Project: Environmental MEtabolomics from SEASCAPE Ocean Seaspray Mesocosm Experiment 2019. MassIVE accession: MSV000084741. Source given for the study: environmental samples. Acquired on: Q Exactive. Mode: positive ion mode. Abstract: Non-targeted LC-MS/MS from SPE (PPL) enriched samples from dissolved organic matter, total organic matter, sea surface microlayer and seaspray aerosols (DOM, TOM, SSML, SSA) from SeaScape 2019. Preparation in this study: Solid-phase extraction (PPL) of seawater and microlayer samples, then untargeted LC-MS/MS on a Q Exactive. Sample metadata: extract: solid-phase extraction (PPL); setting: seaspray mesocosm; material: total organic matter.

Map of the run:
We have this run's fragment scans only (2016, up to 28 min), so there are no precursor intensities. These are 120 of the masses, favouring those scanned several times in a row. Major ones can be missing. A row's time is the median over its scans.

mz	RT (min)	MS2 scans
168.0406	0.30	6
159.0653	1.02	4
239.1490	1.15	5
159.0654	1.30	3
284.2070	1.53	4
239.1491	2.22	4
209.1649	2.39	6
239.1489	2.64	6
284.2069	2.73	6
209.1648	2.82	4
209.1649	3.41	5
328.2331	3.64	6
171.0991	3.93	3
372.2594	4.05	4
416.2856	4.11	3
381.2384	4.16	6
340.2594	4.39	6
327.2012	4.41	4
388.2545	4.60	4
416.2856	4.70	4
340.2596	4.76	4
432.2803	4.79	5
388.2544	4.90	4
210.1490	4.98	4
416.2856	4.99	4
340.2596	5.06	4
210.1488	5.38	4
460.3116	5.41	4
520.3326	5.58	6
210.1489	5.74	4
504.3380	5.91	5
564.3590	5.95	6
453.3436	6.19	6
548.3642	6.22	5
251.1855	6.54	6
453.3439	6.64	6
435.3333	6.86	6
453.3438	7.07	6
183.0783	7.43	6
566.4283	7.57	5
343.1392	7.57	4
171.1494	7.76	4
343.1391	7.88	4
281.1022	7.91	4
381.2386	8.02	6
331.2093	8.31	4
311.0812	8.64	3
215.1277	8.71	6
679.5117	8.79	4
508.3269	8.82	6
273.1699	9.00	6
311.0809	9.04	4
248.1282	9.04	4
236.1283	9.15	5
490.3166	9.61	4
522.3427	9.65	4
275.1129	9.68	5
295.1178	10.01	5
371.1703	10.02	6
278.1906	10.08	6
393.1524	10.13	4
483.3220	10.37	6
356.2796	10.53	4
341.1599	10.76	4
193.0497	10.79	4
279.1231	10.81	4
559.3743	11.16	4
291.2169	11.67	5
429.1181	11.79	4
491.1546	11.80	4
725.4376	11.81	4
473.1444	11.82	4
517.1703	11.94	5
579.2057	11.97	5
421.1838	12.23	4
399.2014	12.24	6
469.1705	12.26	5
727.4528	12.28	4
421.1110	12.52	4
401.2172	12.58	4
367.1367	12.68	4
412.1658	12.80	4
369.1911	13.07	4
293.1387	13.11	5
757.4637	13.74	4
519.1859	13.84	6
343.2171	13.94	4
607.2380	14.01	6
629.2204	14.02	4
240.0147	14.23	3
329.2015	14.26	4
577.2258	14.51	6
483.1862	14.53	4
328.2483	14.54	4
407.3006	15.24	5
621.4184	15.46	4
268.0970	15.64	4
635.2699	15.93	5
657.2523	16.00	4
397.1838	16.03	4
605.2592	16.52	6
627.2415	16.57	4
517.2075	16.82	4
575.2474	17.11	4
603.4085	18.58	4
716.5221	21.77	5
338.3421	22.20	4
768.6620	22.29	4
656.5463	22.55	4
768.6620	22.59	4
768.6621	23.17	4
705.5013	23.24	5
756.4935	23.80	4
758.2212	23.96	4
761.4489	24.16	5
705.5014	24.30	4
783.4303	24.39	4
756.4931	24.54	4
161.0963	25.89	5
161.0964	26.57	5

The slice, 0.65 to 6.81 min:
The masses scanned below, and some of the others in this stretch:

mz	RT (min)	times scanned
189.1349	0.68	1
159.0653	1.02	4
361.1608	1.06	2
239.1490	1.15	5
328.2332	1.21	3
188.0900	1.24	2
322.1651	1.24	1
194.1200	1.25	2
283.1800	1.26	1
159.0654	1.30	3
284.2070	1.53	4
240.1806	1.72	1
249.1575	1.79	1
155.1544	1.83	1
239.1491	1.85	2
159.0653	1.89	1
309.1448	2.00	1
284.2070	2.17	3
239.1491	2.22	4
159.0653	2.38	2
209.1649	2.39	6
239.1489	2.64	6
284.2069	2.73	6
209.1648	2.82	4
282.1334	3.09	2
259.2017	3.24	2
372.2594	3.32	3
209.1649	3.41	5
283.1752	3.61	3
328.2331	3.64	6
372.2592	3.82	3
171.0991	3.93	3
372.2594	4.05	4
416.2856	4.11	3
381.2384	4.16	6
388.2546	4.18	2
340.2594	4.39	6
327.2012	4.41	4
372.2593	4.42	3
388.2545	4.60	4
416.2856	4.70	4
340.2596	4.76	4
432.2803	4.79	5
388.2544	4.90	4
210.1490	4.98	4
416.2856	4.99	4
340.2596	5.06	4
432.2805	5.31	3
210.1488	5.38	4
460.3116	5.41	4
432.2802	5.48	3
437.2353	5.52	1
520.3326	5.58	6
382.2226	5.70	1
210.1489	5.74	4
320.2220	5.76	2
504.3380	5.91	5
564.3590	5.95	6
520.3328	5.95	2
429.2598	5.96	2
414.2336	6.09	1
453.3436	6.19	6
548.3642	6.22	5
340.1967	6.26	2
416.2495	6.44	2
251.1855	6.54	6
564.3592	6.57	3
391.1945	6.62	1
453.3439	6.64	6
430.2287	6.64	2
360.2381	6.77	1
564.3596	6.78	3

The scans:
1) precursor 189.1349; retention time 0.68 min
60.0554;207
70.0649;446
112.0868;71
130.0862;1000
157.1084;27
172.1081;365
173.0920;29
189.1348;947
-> [M+H]+, C7H16N4O2, COC(=O)C(N)CCCN=C(N)N, Arginine methyl ester [level 2].
Assigned peaks:
  70.0649: C4H8N+
  112.0868: C5H10N3+ (C2H7NO2 lost)
  130.0862: C6H12NO2+ (*CCCC(N)C(=O)OC)
  157.1084: C6H13N4O+ (CH4O lost)
  172.1081: C7H14N3O2+ (NH3 lost)
  189.1348: C7H17N4O2+ (precursor)

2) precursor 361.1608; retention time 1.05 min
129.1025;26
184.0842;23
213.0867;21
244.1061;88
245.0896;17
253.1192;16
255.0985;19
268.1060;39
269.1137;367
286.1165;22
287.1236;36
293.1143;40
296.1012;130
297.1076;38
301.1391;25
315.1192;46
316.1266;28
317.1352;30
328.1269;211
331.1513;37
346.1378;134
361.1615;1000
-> Ion C15H25N2O8+, likely [M+H]+ of C15H24N2O8; structure open.
Assigned peaks:
  129.1025: C6H13N2O+
  213.0867: C9H13N2O4+
  244.1061: C10H16N2O5+•
  253.1192: C12H17N2O4+
  255.0985: C11H15N2O5+
  268.1060: C12H16N2O5+•
  269.1137: C12H17N2O5+ (C3H8O3 lost)
  287.1236: C12H19N2O6+ (C3H6O2 lost)
  296.1012: C13H16N2O6+•
  297.1076: C13H17N2O6+
  301.1391: C13H21N2O6+ (C2H4O2 lost)
  315.1192: C13H19N2O7+ (C2H6O lost)
  317.1352: C13H21N2O7+ (C2H4O lost)
  328.1269: C14H20N2O7+•
  346.1378: C14H22N2O8+•
  361.1615: C15H25N2O8+ (precursor)

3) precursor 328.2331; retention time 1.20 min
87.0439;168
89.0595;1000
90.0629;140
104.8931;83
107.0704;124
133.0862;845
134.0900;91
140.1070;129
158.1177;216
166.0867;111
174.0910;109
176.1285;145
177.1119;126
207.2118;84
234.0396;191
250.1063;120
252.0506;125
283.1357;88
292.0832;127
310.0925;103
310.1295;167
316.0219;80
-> Tentative composition C14H34NO7+. This scan alone may not settle the call.
Assigned peaks:
  87.0439: C4H7O2+
  89.0595: C4H9O2+
  107.0704: C4H11O3+
  133.0862: C6H13O3+
  158.1177: C8H16NO2+
  166.0867: C9H12NO2+
  176.1285: C8H18NO3+
  177.1119: C8H17O4+

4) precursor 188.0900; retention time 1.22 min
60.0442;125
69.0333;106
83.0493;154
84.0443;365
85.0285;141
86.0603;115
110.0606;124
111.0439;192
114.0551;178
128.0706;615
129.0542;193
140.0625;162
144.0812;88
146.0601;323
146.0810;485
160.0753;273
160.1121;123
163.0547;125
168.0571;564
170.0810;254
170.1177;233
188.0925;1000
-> Ion C8H14NO4+, likely [M+H]+ of C8H13NO4; structure open.
Assigned peaks:
  60.0442: C2H6NO+
  69.0333: C4H5O+
  83.0493: C5H7O+
  84.0443: C4H6NO+
  85.0285: C4H5O2+
  86.0603: C4H8NO+
  110.0606: C6H8NO+ (C2H6O3 lost)
  111.0439: C6H7O2+ (C2H7NO2 lost)
  114.0551: C5H8NO2+ (C3H6O2 lost)
  128.0706: C6H10NO2+ (C2H4O2 lost)
  129.0542: C6H9O3+ (C2H5NO lost)
  146.0810: C6H12NO3+ (C2H2O lost)
  170.0810: C8H12NO3+ (H2O lost)
  188.0925: C8H14NO4+ (precursor)

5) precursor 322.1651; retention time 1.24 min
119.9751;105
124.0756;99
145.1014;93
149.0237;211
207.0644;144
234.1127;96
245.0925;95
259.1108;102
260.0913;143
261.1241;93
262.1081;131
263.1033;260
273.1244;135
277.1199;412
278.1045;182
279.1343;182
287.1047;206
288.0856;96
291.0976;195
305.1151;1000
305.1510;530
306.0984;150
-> Tentative composition C17H24NO5+. The call may need more than this one scan. Some main peaks are unassigned, so the spectrum may be mixed.

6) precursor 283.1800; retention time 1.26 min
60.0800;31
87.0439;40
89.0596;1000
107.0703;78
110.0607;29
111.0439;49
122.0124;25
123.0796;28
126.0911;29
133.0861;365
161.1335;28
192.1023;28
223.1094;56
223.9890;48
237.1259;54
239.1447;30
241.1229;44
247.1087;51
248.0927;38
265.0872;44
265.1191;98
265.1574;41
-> By mass alone: 133.0861 C6H13O3+, 107.0703 C4H11O3+, 89.0596 C4H9O2+. Possible markers: 133.0861 (polyethylene glycol unit), 89.0596 (polyethylene glycol unit). Candidate ion formulas, none certain: C10H27N4O3S+ 0.15.

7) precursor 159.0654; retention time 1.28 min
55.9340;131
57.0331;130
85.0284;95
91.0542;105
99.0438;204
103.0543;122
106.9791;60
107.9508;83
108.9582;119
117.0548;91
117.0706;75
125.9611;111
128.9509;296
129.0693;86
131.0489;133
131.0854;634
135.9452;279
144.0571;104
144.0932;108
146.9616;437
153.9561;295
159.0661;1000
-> Ion C7H11O4+, likely [M+H]+ of C7H10O4; structure open.

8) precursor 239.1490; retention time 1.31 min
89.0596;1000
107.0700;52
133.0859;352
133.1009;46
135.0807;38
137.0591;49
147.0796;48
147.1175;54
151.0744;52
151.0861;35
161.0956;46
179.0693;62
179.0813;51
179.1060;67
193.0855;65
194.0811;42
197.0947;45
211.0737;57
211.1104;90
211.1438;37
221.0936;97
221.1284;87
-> By mass alone: 133.0859 C6H13O3+, 107.0700 C4H11O3+, 89.0596 C4H9O2+. Possible markers: 133.0859 (polyethylene glycol unit), 89.0596 (polyethylene glycol unit). Candidate ion formulas, none certain: C10H23O6+ 0.47.

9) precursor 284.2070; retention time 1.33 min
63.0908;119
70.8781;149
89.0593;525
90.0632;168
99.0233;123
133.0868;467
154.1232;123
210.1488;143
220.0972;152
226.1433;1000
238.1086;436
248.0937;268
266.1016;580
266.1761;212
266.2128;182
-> Composition C12H30NO6+; not identified further. This scan alone may not settle the call.

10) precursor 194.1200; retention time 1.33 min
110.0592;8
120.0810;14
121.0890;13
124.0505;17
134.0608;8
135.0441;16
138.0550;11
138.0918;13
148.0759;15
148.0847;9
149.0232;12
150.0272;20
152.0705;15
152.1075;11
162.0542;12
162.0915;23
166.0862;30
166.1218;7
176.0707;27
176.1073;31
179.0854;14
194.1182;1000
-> Ion C11H16NO2+, likely [M+H]+ of C11H15NO2; structure open.
Assigned peaks:
  110.0592: C6H8NO+ (C5H8O lost)
  120.0810: C8H10N+ (C3H6O2 lost)
  121.0890: C8H11N+•
  134.0608: C8H8NO+ (C3H8O lost)
  135.0441: C8H7O2+ (C3H9N lost)
  138.0550: C7H8NO2+ (C4H8 lost)
  138.0918: C8H12NO+ (C3H4O lost)
  148.0759: C9H10NO+ (C2H6O lost)
  152.0705: C8H10NO2+ (C3H6 lost)
  152.1075: C9H14NO+ (C2H2O lost)
  162.0915: C10H12NO+ (CH4O lost)
  166.0862: C9H12NO2+ (C2H4 lost)
  166.1218: C10H16NO+ (CO lost)
  176.1073: C11H14NO+ (H2O lost)
  194.1182: C11H16NO2+ (precursor)

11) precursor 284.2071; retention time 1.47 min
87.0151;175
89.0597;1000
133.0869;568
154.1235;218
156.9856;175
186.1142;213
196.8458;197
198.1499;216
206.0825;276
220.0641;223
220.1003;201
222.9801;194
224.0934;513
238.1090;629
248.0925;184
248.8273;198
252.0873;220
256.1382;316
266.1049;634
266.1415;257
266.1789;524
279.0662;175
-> Composition C12H30NO6+; not identified further. This scan alone may not settle the call.

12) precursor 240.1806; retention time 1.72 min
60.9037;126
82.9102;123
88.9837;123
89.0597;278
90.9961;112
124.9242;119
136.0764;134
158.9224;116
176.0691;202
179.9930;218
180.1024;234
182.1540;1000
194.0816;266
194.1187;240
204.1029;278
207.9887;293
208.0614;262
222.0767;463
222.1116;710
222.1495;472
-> Composition C10H26NO5+; not identified further. This scan alone may not settle the call.

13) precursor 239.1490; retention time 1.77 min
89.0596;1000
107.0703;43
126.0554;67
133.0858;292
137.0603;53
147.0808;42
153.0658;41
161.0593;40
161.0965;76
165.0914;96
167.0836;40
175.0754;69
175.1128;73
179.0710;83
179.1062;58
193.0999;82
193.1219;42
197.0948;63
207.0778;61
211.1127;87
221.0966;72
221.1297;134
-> By mass alone: 133.0858 C6H13O3+, 126.0554 C6H8NO2+, 89.0596 C4H9O2+. Possible markers: 133.0858 (polyethylene glycol unit), 89.0596 (polyethylene glycol unit). Candidate ion formulas, none certain: C10H23O6+ 0.40.

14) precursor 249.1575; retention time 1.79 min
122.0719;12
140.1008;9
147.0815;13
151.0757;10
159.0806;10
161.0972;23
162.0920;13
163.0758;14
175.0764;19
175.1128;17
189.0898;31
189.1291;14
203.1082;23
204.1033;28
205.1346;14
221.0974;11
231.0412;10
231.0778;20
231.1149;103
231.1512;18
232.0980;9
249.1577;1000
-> Composition C12H22N2NaO2+; not identified further. Another ion of the same compound would help confirm this.

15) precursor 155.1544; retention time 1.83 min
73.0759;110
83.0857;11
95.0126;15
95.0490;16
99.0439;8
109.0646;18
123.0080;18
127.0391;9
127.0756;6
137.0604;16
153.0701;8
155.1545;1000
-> Ion C9H19N2+, likely [M+H]+ of C9H18N2; structure open.
Structure candidates for C9H18N2 [M+H]+, most likely first:
  7% N'-cyclohexyl-N,N-dimethylmethanimidamide, CN(C)C=NC1CCCCC1
  3% N'-cyclohexylpropanimidamide, CCC(N)=NC1CCCCC1
  90% something else
Assigned peaks:
  73.0759: C3H9N2+ (C6H10 lost)
  83.0857: C6H11+ (C3H8N2 lost)
  155.1545: C9H19N2+ (precursor)

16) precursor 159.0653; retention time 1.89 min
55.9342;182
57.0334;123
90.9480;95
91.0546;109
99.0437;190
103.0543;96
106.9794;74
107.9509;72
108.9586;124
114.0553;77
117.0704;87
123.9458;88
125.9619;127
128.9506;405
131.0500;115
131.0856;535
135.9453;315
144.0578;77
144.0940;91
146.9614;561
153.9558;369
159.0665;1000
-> Ion C7H11O4+, likely [M+H]+ of C7H10O4; structure open.

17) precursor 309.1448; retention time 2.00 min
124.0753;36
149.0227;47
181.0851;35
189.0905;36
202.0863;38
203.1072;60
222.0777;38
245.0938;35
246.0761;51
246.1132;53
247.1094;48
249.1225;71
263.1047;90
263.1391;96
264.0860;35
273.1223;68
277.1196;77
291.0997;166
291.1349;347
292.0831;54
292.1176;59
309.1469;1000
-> Losses from the precursor: H2O to 291.1349, CH4O to 277.1196, CH2O2 to 263.1391, C2H4O2 to 249.1225. By mass alone: 124.0753 C7H10NO+.

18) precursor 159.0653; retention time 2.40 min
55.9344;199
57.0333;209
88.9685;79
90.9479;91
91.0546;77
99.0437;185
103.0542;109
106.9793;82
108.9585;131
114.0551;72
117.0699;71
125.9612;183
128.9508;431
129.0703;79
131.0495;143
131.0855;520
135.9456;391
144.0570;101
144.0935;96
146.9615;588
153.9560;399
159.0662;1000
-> Ion C7H11O4+, likely [M+H]+ of C7H10O4; structure open.

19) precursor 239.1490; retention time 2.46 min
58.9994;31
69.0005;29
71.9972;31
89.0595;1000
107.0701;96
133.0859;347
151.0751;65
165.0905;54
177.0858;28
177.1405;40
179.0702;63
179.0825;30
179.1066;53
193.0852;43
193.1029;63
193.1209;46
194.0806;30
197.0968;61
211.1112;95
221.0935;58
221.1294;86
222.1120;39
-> [M+H]+ of C10H22O6; a weak lead is pentaethylene glycol, OCCOCCOCCOCCOCCO or something close to it.
Structure candidates for C10H22O6 [M+H]+, most likely first:
  43% pentaethylene glycol, OCCOCCOCCOCCOCCO
  57% something else
Assigned peaks:
  89.0595: C4H9O2+
  107.0701: C4H11O3+
  133.0859: C6H13O3+
  151.0751: C9H11O2+

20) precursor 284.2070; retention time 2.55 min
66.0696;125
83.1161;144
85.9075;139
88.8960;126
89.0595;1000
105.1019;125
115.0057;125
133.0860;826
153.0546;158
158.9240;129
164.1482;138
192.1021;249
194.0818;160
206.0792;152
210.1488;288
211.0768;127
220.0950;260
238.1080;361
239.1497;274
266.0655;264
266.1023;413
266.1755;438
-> Composition C12H30NO6+; not identified further. This scan alone may not settle the call.

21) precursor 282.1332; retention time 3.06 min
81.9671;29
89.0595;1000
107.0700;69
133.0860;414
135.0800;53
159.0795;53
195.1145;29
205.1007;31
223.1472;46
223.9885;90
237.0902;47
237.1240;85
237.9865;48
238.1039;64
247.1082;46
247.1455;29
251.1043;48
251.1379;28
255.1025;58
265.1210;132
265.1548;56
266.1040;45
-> Composition C14H20NO5+; not identified further.
Assigned peaks:
  89.0595: C4H9O2+
  107.0700: C4H11O3+
  133.0860: C6H13O3+
  135.0800: C9H11O+
  159.0795: C11H11O+

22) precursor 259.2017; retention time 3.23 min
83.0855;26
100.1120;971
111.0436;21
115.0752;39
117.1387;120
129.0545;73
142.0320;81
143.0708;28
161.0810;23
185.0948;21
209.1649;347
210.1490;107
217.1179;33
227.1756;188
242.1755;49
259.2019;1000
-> Ion C13H27N2O3+, likely [M+H]+ of C13H26N2O3; structure open.
Structure candidates for C13H26N2O3 [M+H]+, most likely first:
  45% methyl 6-(6-aminohexylamino)-6-oxohexanoate, COC(=O)CCCCC(=O)NCCCCCCN
  18% 7-(6-aminohexylamino)-7-oxoheptanoic acid, NCCCCCCNC(=O)CCCCCC(=O)O
  37% something else
Assigned peaks:
  100.1120: C6H14N+
  115.0752: C6H11O2+
  117.1387: C6H17N2+
  129.0545: C6H9O3+
  209.1649: C12H21N2O+
  210.1490: C12H20NO2+
  227.1756: C12H23N2O2+ (CH4O lost)
  242.1755: C13H24NO3+ (NH3 lost)
  259.2019: C13H27N2O3+ (precursor)

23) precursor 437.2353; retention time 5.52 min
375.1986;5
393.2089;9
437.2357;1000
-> [M+Na]+ of C18H38O10: Nonaethylene glycol, OCCOCCOCCOCCOCCOCCOCCOCCOCCO.
Structure candidates for C18H38O10 [M+Na]+, most likely first:
  100% Nonaethylene glycol, OCCOCCOCCOCCOCCOCCOCCOCCOCCO
  0% something else
Assigned peaks:
  375.1986: C16H32NaO8+ (C2H6O2 lost)
  393.2089: C16H34NaO9+ (C2H4O lost)
  437.2357: C18H38NaO10+ (precursor)

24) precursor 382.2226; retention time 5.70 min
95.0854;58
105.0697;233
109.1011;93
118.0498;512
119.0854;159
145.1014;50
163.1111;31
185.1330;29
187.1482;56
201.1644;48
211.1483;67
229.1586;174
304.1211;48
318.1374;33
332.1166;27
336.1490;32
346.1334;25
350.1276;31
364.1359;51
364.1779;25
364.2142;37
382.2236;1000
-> Tentative composition C20H32NO6+.
Assigned peaks:
  95.0854: C7H11+
  105.0697: C8H9+
  109.1011: C8H13+
  118.0498: C4H8NO3+
  119.0854: C9H11+
  145.1014: C11H13+
  163.1111: C11H15O+
  185.1330: C14H17+
  187.1482: C14H19+
  201.1644: C15H21+
  229.1586: C16H21O+
  382.2236: C20H32NO6+ (precursor)

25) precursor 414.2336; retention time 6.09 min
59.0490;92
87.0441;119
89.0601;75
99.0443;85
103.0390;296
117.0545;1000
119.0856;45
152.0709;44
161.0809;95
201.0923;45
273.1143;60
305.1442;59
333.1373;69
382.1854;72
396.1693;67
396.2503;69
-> Ion C17H36NO10+, likely [M+NH4]+ of C17H32O10; structure open.
Assigned peaks:
  59.0490: C3H7O+
  87.0441: C4H7O2+
  89.0601: C4H9O2+
  99.0443: C5H7O2+
  103.0390: C4H7O3+
  117.0545: C5H9O3+
  119.0856: C9H11+
  152.0709: C8H10NO2+
  161.0809: C7H13O4+

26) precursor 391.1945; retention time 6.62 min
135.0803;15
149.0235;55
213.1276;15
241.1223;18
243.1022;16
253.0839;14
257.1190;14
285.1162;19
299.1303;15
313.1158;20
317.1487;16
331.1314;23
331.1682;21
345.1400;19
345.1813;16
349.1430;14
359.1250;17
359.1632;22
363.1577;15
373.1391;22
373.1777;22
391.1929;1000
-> By mass alone: 135.0803 C9H11O+.

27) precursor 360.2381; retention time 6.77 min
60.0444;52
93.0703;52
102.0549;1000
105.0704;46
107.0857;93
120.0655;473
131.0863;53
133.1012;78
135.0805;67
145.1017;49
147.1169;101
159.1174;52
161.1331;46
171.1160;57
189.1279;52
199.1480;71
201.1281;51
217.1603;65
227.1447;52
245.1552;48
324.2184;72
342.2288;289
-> Ion C18H34NO6+, likely [M+H]+ of C18H33NO6; structure open.
Assigned peaks:
  60.0444: C2H6NO+
  93.0703: C7H9+
  102.0549: C4H8NO2+
  105.0704: C8H9+
  107.0857: C8H11+
  120.0655: C4H10NO3+
  131.0863: C10H11+
  133.1012: C10H13+
  135.0805: C9H11O+
  145.1017: C11H13+
  147.1169: C11H15+
  159.1174: C12H15+
  161.1331: C12H17+
  171.1160: C13H15+
  189.1279: C13H17O+
  199.1480: C15H19+

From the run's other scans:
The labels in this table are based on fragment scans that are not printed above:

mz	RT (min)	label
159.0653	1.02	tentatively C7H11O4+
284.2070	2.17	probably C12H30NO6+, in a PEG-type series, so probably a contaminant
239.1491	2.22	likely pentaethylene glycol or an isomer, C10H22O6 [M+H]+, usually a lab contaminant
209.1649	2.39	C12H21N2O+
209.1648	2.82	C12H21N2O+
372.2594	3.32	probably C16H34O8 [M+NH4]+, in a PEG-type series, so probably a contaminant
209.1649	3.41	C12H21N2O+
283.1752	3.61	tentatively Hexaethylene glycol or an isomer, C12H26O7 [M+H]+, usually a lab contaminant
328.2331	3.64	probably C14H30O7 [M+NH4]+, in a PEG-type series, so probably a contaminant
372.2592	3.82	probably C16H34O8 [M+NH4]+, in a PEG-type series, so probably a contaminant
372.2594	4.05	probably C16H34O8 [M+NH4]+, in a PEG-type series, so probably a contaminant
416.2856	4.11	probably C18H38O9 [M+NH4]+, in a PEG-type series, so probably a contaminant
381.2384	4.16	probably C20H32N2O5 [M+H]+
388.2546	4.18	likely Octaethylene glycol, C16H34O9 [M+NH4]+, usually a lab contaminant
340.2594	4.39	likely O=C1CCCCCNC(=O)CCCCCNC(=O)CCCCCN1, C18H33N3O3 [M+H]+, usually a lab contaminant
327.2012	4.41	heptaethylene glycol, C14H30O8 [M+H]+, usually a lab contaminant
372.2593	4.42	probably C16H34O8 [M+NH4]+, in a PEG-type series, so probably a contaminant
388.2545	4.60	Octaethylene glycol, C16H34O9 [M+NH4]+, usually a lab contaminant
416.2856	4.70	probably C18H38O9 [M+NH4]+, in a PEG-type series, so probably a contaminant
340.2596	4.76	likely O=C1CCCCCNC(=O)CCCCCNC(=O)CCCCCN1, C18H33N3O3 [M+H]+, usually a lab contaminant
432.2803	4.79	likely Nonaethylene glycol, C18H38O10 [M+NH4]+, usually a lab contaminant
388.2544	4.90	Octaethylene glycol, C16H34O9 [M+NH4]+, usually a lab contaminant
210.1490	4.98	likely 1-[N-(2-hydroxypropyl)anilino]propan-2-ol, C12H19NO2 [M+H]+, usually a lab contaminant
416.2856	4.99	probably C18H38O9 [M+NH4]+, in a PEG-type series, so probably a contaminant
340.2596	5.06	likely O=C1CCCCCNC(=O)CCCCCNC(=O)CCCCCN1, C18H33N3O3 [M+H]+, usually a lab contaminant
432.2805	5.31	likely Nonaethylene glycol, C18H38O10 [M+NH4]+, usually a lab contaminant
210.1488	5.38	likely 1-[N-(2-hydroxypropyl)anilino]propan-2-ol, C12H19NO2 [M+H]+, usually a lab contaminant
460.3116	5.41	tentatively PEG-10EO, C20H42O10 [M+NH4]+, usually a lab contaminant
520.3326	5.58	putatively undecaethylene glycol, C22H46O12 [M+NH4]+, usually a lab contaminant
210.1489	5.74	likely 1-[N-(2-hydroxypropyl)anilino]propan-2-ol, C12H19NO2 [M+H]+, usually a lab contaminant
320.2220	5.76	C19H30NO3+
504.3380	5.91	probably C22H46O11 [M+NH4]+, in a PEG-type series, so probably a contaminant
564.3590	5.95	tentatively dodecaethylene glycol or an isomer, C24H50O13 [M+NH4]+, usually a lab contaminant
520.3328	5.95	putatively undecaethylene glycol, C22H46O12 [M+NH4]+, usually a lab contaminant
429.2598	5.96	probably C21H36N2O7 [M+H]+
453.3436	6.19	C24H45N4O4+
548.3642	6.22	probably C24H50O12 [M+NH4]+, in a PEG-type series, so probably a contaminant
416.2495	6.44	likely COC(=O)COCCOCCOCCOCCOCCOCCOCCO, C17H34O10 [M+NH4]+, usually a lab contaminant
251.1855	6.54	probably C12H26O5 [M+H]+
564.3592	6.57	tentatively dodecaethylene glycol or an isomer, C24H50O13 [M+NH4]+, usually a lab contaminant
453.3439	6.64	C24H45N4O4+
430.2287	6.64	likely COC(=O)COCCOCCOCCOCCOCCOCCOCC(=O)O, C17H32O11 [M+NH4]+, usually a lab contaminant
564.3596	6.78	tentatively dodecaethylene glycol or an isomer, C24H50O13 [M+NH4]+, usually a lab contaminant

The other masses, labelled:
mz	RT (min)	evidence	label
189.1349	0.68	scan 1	putatively Arginine methyl ester, C7H16N4O2 [M+H]+
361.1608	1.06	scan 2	probably C15H24N2O8 [M+H]+
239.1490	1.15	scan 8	no label
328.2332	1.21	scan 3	tentatively C14H34NO7+, in a PEG-type series, so probably a contaminant
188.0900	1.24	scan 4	probably C8H13NO4 [M+H]+
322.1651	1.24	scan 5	tentatively C17H24NO5+ (the spectrum may be mixed)
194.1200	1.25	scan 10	probably C11H15NO2 [M+H]+
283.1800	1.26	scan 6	no label
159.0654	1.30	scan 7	probably C7H10O4 [M+H]+
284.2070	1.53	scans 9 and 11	probably C12H30NO6+, in a PEG-type series, so probably a contaminant
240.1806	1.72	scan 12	probably C10H26NO5+, in a PEG-type series, so probably a contaminant
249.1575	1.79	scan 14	probably C12H22N2NaO2+
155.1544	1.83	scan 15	probably C9H18N2 [M+H]+
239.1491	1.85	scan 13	no label
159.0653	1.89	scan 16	probably C7H10O4 [M+H]+
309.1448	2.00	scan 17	no label
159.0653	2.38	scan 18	probably C7H10O4 [M+H]+
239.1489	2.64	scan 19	tentatively pentaethylene glycol or an isomer, C10H22O6 [M+H]+, usually a lab contaminant
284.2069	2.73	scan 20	probably C12H30NO6+, in a PEG-type series, so probably a contaminant
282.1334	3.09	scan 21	C14H20NO5+
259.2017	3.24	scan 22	probably C13H26N2O3 [M+H]+
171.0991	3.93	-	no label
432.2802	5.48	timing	probably [M+NH4]+ of the molecule that gives 437.2353 (Nonaethylene glycol), usually a lab contaminant
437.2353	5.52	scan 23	Nonaethylene glycol, C18H38O10 [M+Na]+, usually a lab contaminant
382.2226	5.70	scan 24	tentatively C20H32NO6+
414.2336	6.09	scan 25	probably C17H32O10 [M+NH4]+
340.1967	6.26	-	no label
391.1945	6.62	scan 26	no label
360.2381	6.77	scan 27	probably C18H33NO6 [M+H]+

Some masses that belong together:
- At 5.52 min, 2 masses probably come from one molecule, Nonaethylene glycol (C18H38O10), usually a lab contaminant: 437.2353 [M+Na]+ and 432.2802 [M+NH4]+.